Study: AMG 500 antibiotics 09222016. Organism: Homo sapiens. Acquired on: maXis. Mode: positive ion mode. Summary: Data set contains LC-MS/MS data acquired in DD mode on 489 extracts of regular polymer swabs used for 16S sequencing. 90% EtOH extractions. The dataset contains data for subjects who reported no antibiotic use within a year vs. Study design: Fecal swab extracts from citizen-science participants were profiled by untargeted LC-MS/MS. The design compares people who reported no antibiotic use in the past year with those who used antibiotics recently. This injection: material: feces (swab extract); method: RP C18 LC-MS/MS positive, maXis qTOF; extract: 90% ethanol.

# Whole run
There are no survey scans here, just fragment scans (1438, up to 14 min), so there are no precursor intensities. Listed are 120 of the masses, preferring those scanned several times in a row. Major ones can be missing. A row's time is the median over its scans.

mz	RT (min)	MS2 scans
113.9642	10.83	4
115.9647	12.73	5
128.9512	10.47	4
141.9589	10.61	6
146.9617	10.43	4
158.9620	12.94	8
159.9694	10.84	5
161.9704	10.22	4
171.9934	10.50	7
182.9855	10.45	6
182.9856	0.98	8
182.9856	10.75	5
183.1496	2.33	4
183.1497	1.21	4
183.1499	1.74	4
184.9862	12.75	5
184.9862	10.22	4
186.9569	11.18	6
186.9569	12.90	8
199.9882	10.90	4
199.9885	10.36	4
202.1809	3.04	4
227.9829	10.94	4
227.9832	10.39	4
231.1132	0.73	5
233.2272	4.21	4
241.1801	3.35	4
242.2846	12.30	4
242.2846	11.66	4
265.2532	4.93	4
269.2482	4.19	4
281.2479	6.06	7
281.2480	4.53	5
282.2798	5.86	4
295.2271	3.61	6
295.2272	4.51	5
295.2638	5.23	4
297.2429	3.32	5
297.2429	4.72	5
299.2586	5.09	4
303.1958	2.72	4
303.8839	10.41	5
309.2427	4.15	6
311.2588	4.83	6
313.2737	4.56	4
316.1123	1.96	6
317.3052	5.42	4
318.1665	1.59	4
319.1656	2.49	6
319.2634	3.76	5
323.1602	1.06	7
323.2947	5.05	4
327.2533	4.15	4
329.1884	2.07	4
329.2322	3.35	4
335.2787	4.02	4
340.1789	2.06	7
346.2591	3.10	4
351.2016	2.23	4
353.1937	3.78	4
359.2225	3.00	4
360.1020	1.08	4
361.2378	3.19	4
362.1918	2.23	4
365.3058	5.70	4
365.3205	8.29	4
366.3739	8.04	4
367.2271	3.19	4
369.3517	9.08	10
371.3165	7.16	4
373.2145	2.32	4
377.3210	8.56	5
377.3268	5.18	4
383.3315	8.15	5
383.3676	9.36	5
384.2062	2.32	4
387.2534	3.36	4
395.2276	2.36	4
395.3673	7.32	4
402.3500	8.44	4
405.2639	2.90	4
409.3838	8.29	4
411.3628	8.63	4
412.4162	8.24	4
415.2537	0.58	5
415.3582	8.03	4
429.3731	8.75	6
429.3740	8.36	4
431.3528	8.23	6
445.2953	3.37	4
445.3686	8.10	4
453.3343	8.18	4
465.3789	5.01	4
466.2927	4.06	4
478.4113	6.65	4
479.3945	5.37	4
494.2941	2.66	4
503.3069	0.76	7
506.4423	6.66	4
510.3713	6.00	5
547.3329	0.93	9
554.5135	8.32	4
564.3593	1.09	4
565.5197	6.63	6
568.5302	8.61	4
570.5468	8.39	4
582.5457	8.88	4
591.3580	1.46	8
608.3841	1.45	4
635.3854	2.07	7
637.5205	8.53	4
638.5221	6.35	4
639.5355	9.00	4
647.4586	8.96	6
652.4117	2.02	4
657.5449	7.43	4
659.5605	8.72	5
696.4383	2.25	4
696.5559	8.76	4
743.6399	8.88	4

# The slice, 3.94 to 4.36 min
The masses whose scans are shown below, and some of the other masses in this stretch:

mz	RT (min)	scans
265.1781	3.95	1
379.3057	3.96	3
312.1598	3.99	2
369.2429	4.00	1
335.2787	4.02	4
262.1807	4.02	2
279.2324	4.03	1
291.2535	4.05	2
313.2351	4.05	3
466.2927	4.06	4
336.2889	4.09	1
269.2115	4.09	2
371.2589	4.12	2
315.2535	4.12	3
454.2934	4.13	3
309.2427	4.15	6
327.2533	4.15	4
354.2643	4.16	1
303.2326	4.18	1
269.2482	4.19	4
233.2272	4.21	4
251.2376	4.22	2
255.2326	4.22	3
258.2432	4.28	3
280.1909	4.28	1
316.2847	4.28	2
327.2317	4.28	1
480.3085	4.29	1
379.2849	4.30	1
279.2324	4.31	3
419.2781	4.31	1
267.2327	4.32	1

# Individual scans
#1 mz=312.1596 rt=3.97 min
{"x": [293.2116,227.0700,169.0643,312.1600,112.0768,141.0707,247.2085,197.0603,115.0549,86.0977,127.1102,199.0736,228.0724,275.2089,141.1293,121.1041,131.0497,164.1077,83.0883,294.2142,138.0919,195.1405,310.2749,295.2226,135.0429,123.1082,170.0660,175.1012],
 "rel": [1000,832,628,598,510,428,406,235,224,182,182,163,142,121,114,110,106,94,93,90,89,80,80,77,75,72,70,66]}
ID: C19H22NO3+; most likely C19H21NO3 as [M+H]+. No structure assigned. Likely class: Benzodioxoles.
Peaks:
m/z 312.1600 precursor
m/z 227.0700 C14H11O3+ (C5H11N lost)
m/z 197.0603 C13H9O2+ (C6H13NO lost)
m/z 169.0643 C12H9O+ (C7H13NO2 lost)
m/z 164.1077 C10H14NO+ (C9H8O2 lost)
m/z 141.0707 C11H9+ (C8H13NO3 lost)
m/z 138.0919 C8H12NO+ (C11H10O2 lost)
m/z 131.0497 C9H7O+ (C10H15NO2 lost)
m/z 115.0549 C9H7+ (C10H15NO3 lost)
m/z 112.0768 C6H10NO+
Ranked candidates for C19H21NO3 [M+H]+:
Piperettine, O=C(C=CC=CC=Cc1ccc2c(c1)OCO2)N1CCCCC1, p=0.53
other, p=0.47

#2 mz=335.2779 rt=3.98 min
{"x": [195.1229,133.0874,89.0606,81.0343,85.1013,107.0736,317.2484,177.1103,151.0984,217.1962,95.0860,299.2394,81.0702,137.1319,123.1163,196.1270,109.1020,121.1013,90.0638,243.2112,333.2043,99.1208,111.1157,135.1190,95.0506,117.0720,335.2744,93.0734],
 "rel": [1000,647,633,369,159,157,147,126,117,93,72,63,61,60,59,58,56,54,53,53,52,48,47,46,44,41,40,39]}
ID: Tentatively 2-[2-[2-(2-decoxyethoxy)ethoxy]ethoxy]ethanol, CCCCCCCCCCOCCOCCOCCOCCO or a related isomer (C18H38O5, [M+H]+). Likely class: Organooxygen compounds.
Peaks:
m/z 217.1962 C16H25+
m/z 195.1229 C8H19O5+ (C10H20 lost)
m/z 137.1319 C10H17+
m/z 123.1163 C9H15+
m/z 121.1013 C9H13+
m/z 109.1020 C8H13+
m/z 95.0860 C7H11+
m/z 85.1013 C6H13+
m/z 81.0702 C6H9+
m/z 81.0343 C5H5O+

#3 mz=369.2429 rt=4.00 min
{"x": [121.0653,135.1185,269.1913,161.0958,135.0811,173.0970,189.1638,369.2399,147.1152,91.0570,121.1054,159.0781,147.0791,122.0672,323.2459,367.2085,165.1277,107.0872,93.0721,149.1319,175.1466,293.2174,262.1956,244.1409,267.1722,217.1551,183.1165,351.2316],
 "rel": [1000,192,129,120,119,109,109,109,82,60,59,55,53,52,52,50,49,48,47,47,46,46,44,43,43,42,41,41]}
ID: C24H33O3+; most likely C24H32O3 as [M+H]+. No structure assigned. Likely class: Steroids and steroid derivatives.
Peaks:
m/z 369.2399 precursor
m/z 351.2316 C24H31O2+ (H2O lost)
m/z 269.1913 C19H25O+ (C5H8O2 lost)
m/z 189.1638 C14H21+ (C10H12O3 lost)
m/z 183.1165 C14H15+ (C10H18O3 lost)
m/z 173.0970 C12H13O+ (C12H20O2 lost)
m/z 165.1277 C11H17O+
m/z 161.0958 C11H13O+
m/z 149.1319 C11H17+
m/z 135.0811 C9H11O+
m/z 121.0653 C8H9O+
Ranked candidates for C24H32O3 [M+H]+:
CC(C=CC(=O)O)C1CCC2C3CCC4=CC(=O)C=CC4(C)C3CCC12C, p=0.47
other, p=0.53

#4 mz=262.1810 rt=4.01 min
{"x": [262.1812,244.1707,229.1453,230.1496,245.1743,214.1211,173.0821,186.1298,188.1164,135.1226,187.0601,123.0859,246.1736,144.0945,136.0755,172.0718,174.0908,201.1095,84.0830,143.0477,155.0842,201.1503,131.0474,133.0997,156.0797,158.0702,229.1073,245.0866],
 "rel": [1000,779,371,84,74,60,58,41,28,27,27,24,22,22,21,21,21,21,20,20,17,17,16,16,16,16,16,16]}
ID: Ion formula probably C16H24NO2+. This scan alone may not settle the call.
Peaks:
m/z 262.1812 precursor
m/z 244.1707 C16H22NO+ (H2O lost)
m/z 229.1453 C15H19NO+•

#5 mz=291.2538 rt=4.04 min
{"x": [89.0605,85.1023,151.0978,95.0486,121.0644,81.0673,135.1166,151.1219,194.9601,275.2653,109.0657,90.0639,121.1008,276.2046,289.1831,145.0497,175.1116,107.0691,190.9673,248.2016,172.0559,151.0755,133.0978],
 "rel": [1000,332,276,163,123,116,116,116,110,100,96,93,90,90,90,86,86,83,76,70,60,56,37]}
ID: C16H35O4+; most likely C16H34O4 as [M+H]+. No structure assigned. Likely class: Organooxygen compounds.
Peaks:
m/z 135.1166 C10H15+
m/z 121.1008 C9H13+
m/z 109.0657 C7H9O+
m/z 95.0486 C6H7O+
Ranked candidates for C16H34O4 [M+H]+:
2-[2-(2-decoxyethoxy)ethoxy]ethanol, CCCCCCCCCCOCCOCCOCCO, p=0.44
2-[2-[2-(3-methylnonoxy)ethoxy]ethoxy]ethanol, CCCCCCC(C)CCOCCOCCOCCO, p=0.05
other, p=0.51

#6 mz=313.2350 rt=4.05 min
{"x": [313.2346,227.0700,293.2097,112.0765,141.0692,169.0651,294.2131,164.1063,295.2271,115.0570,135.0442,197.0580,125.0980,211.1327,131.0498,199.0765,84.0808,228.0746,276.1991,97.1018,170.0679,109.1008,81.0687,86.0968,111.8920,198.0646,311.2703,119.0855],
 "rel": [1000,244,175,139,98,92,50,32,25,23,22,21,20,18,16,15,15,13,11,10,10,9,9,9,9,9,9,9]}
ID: Elutes with scan 5, and the two masses fit one molecule, C16H34O4, as [M+H]+ there and [M+Na]+ here. So this ion is probably C16H34NaO4+.

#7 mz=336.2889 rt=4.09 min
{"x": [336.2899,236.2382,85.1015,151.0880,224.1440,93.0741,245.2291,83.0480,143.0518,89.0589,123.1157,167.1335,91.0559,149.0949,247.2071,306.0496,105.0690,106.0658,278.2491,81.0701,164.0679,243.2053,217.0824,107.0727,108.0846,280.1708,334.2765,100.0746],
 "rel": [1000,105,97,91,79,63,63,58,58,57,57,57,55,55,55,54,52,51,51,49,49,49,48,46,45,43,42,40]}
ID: Ion formula probably C21H38NO2+.

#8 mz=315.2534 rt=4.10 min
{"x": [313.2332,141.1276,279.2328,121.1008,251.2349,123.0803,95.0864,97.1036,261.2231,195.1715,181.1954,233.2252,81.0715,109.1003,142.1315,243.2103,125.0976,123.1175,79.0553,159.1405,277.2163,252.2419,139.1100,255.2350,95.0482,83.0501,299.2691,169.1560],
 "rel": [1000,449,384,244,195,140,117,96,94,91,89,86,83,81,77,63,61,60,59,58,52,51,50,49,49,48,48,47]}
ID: C18H35O4+; most likely C18H34O4 as [M+H]+. No structure assigned.
Peaks:
m/z 279.2328 C18H31O2+ (2 H2O lost)
m/z 261.2231 C18H29O+ (3 H2O lost)
m/z 243.2103 C18H27+
m/z 181.1954 C13H25+ (C5H10O4 lost)
m/z 141.1276 C9H17O+ (C9H18O3 lost)
m/z 123.1175 C9H15+ (C9H20O4 lost)
m/z 123.0803 C8H11O+
m/z 121.1008 C9H13+
m/z 95.0864 C7H11+
m/z 83.0501 C5H7O+
m/z 79.0553 C6H7+

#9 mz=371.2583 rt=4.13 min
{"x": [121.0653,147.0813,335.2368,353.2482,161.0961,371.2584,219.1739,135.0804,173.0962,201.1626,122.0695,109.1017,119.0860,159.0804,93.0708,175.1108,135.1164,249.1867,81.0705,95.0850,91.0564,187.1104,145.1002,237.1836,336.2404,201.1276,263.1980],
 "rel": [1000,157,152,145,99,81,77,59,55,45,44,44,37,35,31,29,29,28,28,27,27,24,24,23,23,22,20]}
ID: Tentatively 3-Oxochola-1,4-dien-24-oic Acid, CC(CCC(=O)O)C1CCC2C3CCC4=CC(=O)C=CC4(C)C3CCC12C (C24H34O3, [M+H]+). Likely class: Steroids and steroid derivatives.
Peaks:
m/z 371.2584 precursor
m/z 353.2482 C24H33O2+ (H2O lost)
m/z 335.2368 C24H31O+ (2 H2O lost)
m/z 219.1739 C15H23O+ (C9H12O2 lost)
m/z 173.0962 C12H13O+ (C12H22O2 lost)
m/z 161.0961 C11H13O+
m/z 147.0813 C10H11O+
m/z 135.0804 C9H11O+
m/z 121.0653 C8H9O+
m/z 109.1017 C8H13+
Ranked candidates for C24H34O3 [M+H]+:
3-Oxochola-1,4-dien-24-oic Acid, CC(CCC(=O)O)C1CCC2C3CCC4=CC(=O)C=CC4(C)C3CCC12C, p=0.63
other, p=0.37

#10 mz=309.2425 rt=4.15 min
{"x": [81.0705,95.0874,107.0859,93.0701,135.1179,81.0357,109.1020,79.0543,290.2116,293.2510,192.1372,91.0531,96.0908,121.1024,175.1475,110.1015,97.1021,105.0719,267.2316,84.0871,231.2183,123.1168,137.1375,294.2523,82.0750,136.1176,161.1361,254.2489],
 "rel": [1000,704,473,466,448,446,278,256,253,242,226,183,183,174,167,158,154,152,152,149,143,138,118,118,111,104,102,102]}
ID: The ion is C19H33O3+. This scan alone may not settle the call.

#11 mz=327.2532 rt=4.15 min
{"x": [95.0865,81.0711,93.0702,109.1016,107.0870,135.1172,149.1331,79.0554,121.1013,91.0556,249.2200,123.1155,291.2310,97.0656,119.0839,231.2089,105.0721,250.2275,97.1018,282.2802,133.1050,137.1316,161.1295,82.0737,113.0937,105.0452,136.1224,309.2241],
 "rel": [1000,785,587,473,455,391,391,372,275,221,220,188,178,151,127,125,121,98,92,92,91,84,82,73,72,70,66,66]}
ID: C19H35O4+; most likely C19H34O4 as [M+H]+. No structure assigned. Likely class: Fatty Acyls.
Peaks:
m/z 291.2310 C19H31O2+ (2 H2O lost)
m/z 149.1331 C11H17+ (C8H18O4 lost)
m/z 135.1172 C10H15+ (C9H20O4 lost)
m/z 121.1013 C9H13+
m/z 109.1016 C8H13+
m/z 97.1018 C7H13+
m/z 97.0656 C6H9O+
m/z 95.0865 C7H11+
m/z 93.0702 C7H9+

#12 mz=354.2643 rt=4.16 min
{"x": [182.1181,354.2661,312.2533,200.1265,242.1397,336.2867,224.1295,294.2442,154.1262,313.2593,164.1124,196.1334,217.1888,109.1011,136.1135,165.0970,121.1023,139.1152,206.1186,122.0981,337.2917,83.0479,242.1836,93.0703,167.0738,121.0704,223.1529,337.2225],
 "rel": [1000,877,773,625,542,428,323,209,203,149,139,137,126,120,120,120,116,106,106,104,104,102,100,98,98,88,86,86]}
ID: The ion is C20H36NO4+. This scan alone may not settle the call.
Peaks:
m/z 354.2661 precursor
m/z 312.2533 C18H34NO3+ (C2H2O lost)
m/z 294.2442 C18H32NO2+ (C2H4O2 lost)
m/z 242.1397 C12H20NO4+ (C8H16 lost)
m/z 224.1295 C12H18NO3+ (C8H18O lost)
m/z 196.1334 C11H18NO2+ (C9H18O2 lost)
m/z 182.1181 C10H16NO2+ (C10H20O2 lost)
m/z 121.1023 C9H13+
m/z 109.1011 C8H13+
m/z 93.0703 C7H9+

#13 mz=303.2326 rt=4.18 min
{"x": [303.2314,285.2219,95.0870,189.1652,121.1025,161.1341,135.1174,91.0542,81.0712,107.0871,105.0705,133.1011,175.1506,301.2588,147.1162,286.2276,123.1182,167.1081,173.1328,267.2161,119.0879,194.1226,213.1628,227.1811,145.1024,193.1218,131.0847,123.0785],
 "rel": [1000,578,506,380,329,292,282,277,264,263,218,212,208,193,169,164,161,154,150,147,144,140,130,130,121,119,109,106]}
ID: The ion is C20H31O2+.

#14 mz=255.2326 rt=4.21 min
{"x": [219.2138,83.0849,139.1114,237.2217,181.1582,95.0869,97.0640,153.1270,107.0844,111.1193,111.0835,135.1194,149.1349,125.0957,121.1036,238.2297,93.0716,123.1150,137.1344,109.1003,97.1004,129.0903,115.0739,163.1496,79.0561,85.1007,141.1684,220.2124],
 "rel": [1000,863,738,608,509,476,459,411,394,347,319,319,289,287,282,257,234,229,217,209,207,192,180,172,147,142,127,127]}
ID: The ion is C16H31O2+. This scan alone may not settle the call.

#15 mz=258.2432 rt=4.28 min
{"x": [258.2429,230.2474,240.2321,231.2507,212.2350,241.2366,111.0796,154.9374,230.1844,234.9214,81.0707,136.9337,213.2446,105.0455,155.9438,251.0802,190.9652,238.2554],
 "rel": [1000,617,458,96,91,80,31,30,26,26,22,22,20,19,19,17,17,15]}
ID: Ion formula probably C15H32NO2+. This scan alone may not settle the call.
Peaks:
m/z 258.2429 precursor
m/z 240.2321 C15H30NO+ (H2O lost)
m/z 230.2474 C14H32NO+ (CO lost)

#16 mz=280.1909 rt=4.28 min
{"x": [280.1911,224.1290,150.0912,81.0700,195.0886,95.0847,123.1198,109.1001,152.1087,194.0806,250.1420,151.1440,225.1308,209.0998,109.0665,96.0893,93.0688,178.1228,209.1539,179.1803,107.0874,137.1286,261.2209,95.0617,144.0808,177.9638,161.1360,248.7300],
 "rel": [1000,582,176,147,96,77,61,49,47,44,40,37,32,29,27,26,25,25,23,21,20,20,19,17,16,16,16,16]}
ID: The ion is C16H26NO3+.
Peaks:
m/z 280.1911 precursor
m/z 224.1290 C12H18NO3+ (C4H8 lost)
m/z 195.0886 C10H13NO3+•
m/z 194.0806 C10H12NO3+ (C6H14 lost)
m/z 178.1228 C11H16NO+ (C5H10O2 lost)
m/z 150.0912 C9H12NO+ (C7H14O2 lost)
m/z 81.0700 C6H9+ (C10H17NO3 lost)

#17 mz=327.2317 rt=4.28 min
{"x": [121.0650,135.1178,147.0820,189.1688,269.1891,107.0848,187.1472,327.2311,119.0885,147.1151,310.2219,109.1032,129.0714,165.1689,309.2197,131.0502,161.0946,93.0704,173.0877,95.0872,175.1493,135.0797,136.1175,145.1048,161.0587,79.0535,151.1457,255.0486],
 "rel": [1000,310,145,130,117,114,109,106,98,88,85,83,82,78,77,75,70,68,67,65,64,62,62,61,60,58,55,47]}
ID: C22H31O2+; most likely C22H30O2 as [M+H]+. No structure assigned. Likely class: Steroids and steroid derivatives.
Peaks:
m/z 327.2311 precursor
m/z 269.1891 C19H25O+ (C3H6O lost)
m/z 175.1493 C13H19+ (C9H12O2 lost)
m/z 135.1178 C10H15+ (C12H16O2 lost)
m/z 131.0502 C9H7O+ (C13H24O lost)
m/z 121.0650 C8H9O+
m/z 107.0848 C8H11+
m/z 93.0704 C7H9+
m/z 79.0535 C6H7+
Ranked candidates for C22H30O2 [M+H]+:
C=CCC1CC2=CC(=O)C=CC2(C)C2CCC3(C)C(O)CCC3C12, p=0.14
CC(C=O)C1CCC2C3CCC4=CC(=O)C=CC4(C)C3CCC12C, p=0.13
CCC(=O)C1CCC2C3CCC4=CC(=O)C=CC4(C)C3CCC12C, p=0.09
CC(=CO)C1CCC2C3CCC4=CC(=O)C=CC4(C)C3CCC12C, p=0.04
CC12CCCC(=O)CCC1C1CCC3=CC(=O)C=CC3(C)C1CC2, p=0.04
other, p=0.56

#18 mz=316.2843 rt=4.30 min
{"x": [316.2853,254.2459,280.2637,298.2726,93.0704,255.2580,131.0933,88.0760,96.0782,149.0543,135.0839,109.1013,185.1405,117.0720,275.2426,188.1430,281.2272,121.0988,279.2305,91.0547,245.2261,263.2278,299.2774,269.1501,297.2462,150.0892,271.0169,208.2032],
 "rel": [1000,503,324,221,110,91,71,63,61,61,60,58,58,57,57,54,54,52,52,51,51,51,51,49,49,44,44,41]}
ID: Ion formula probably C18H38NO3+.

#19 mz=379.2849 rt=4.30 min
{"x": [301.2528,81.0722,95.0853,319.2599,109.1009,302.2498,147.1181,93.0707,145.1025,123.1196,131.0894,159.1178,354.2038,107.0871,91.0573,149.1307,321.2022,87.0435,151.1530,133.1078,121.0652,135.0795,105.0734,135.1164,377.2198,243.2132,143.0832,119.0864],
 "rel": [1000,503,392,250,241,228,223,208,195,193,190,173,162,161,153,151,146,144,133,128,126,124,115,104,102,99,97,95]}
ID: The ion is C23H39O4+.

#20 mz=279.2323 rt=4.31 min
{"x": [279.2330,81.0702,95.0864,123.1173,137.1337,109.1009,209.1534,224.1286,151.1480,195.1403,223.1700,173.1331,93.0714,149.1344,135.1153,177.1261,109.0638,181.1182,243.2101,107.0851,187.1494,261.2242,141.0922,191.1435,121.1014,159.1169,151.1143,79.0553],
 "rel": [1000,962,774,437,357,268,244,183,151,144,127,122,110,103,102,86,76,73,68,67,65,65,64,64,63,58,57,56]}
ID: The ion is C18H31O2+. Likely class: Fatty Acyls.
Peaks:
m/z 279.2330 precursor
m/z 243.2101 C18H27+ (2 H2O lost)
m/z 223.1700 C14H23O2+ (C4H8 lost)
m/z 209.1534 C13H21O2+ (C5H10 lost)
m/z 191.1435 C13H19O+ (C5H12O lost)
m/z 151.1480 C11H19+ (C7H12O2 lost)
m/z 141.0922 C8H13O2+ (C10H18 lost)
m/z 137.1337 C10H17+ (C8H14O2 lost)
m/z 123.1173 C9H15+ (C9H16O2 lost)
m/z 121.1014 C9H13+ (C9H18O2 lost)
m/z 109.1009 C8H13+ (C10H18O2 lost)
m/z 107.0851 C8H11+ (C10H20O2 lost)
m/z 95.0864 C7H11+ (C11H20O2 lost)
m/z 81.0702 C6H9+ (C12H22O2 lost)
m/z 79.0553 C6H7+

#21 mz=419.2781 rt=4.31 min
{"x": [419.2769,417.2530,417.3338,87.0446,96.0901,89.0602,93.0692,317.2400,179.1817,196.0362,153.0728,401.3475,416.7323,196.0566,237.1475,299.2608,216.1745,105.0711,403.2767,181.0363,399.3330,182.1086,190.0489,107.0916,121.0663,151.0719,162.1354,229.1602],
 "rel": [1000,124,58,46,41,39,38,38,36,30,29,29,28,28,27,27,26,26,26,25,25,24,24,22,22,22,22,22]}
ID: Low-mass fragments fit 93.0692 C7H9+, 89.0602 C4H9O2+, 87.0446 C4H7O2+. Commonly read as 89.0602 (polyethylene glycol unit), though other structures fit.

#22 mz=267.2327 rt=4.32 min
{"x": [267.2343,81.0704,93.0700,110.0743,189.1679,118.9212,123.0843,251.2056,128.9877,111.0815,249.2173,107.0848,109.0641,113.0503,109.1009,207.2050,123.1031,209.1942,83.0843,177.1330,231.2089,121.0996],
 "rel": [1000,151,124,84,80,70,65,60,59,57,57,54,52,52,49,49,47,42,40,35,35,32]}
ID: Low-mass fragments fit 111.0815 C7H11O+, 109.1009 C8H13+, 93.0700 C7H9+, 81.0704 C6H9+.

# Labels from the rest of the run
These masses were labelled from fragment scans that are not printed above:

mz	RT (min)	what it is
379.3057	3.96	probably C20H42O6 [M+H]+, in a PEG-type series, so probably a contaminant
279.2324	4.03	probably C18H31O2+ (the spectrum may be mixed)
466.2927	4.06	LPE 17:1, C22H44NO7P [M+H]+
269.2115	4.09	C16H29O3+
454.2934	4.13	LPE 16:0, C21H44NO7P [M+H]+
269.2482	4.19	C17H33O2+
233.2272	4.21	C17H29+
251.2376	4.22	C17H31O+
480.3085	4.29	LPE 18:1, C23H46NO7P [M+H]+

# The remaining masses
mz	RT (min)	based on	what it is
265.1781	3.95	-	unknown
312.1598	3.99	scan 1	probably C19H21NO3 [M+H]+
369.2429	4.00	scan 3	probably C24H32O3 [M+H]+
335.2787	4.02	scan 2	tentatively 2-[2-[2-(2-decoxyethoxy)ethoxy]ethoxy]ethanol or an isomer, C18H38O5 [M+H]+, usually a lab contaminant
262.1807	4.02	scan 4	tentatively C16H24NO2+
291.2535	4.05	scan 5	probably C16H34O4 [M+H]+, in a PEG-type series, so probably a contaminant
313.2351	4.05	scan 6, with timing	probably [M+Na]+ of the molecule that gives 291.2535 (C16H34O4), in a PEG-type series, so probably a contaminant
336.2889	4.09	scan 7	tentatively C21H38NO2+
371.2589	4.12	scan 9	tentatively 3-Oxochola-1,4-dien-24-oic Acid, C24H34O3 [M+H]+
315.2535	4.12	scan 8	probably C18H34O4 [M+H]+
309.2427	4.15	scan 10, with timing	probably [M+H-H2O]+ of the molecule that gives 327.2533 (C19H34O4)
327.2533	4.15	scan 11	probably C19H34O4 [M+H]+
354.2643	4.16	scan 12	probably C20H36NO4+
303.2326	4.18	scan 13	probably C20H31O2+
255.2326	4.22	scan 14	probably C16H31O2+
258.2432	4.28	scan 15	tentatively C15H32NO2+
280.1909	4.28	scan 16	C16H26NO3+
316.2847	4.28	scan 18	tentatively C18H38NO3+
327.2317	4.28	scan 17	probably C22H30O2 [M+H]+
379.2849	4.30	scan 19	probably C23H39O4+
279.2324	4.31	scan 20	C18H31O2+
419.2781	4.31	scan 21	unknown
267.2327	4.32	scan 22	unknown

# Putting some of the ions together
- At 4.05 min, 2 masses probably come from one molecule, C16H34O4, in a PEG-type series, so probably a contaminant: 291.2535 [M+H]+ and 313.2351 [M+Na]+.
- At 4.15 min, 2 masses probably come from one molecule, C19H34O4: 327.2533 [M+H]+ and 309.2427 [M+H-H2O]+.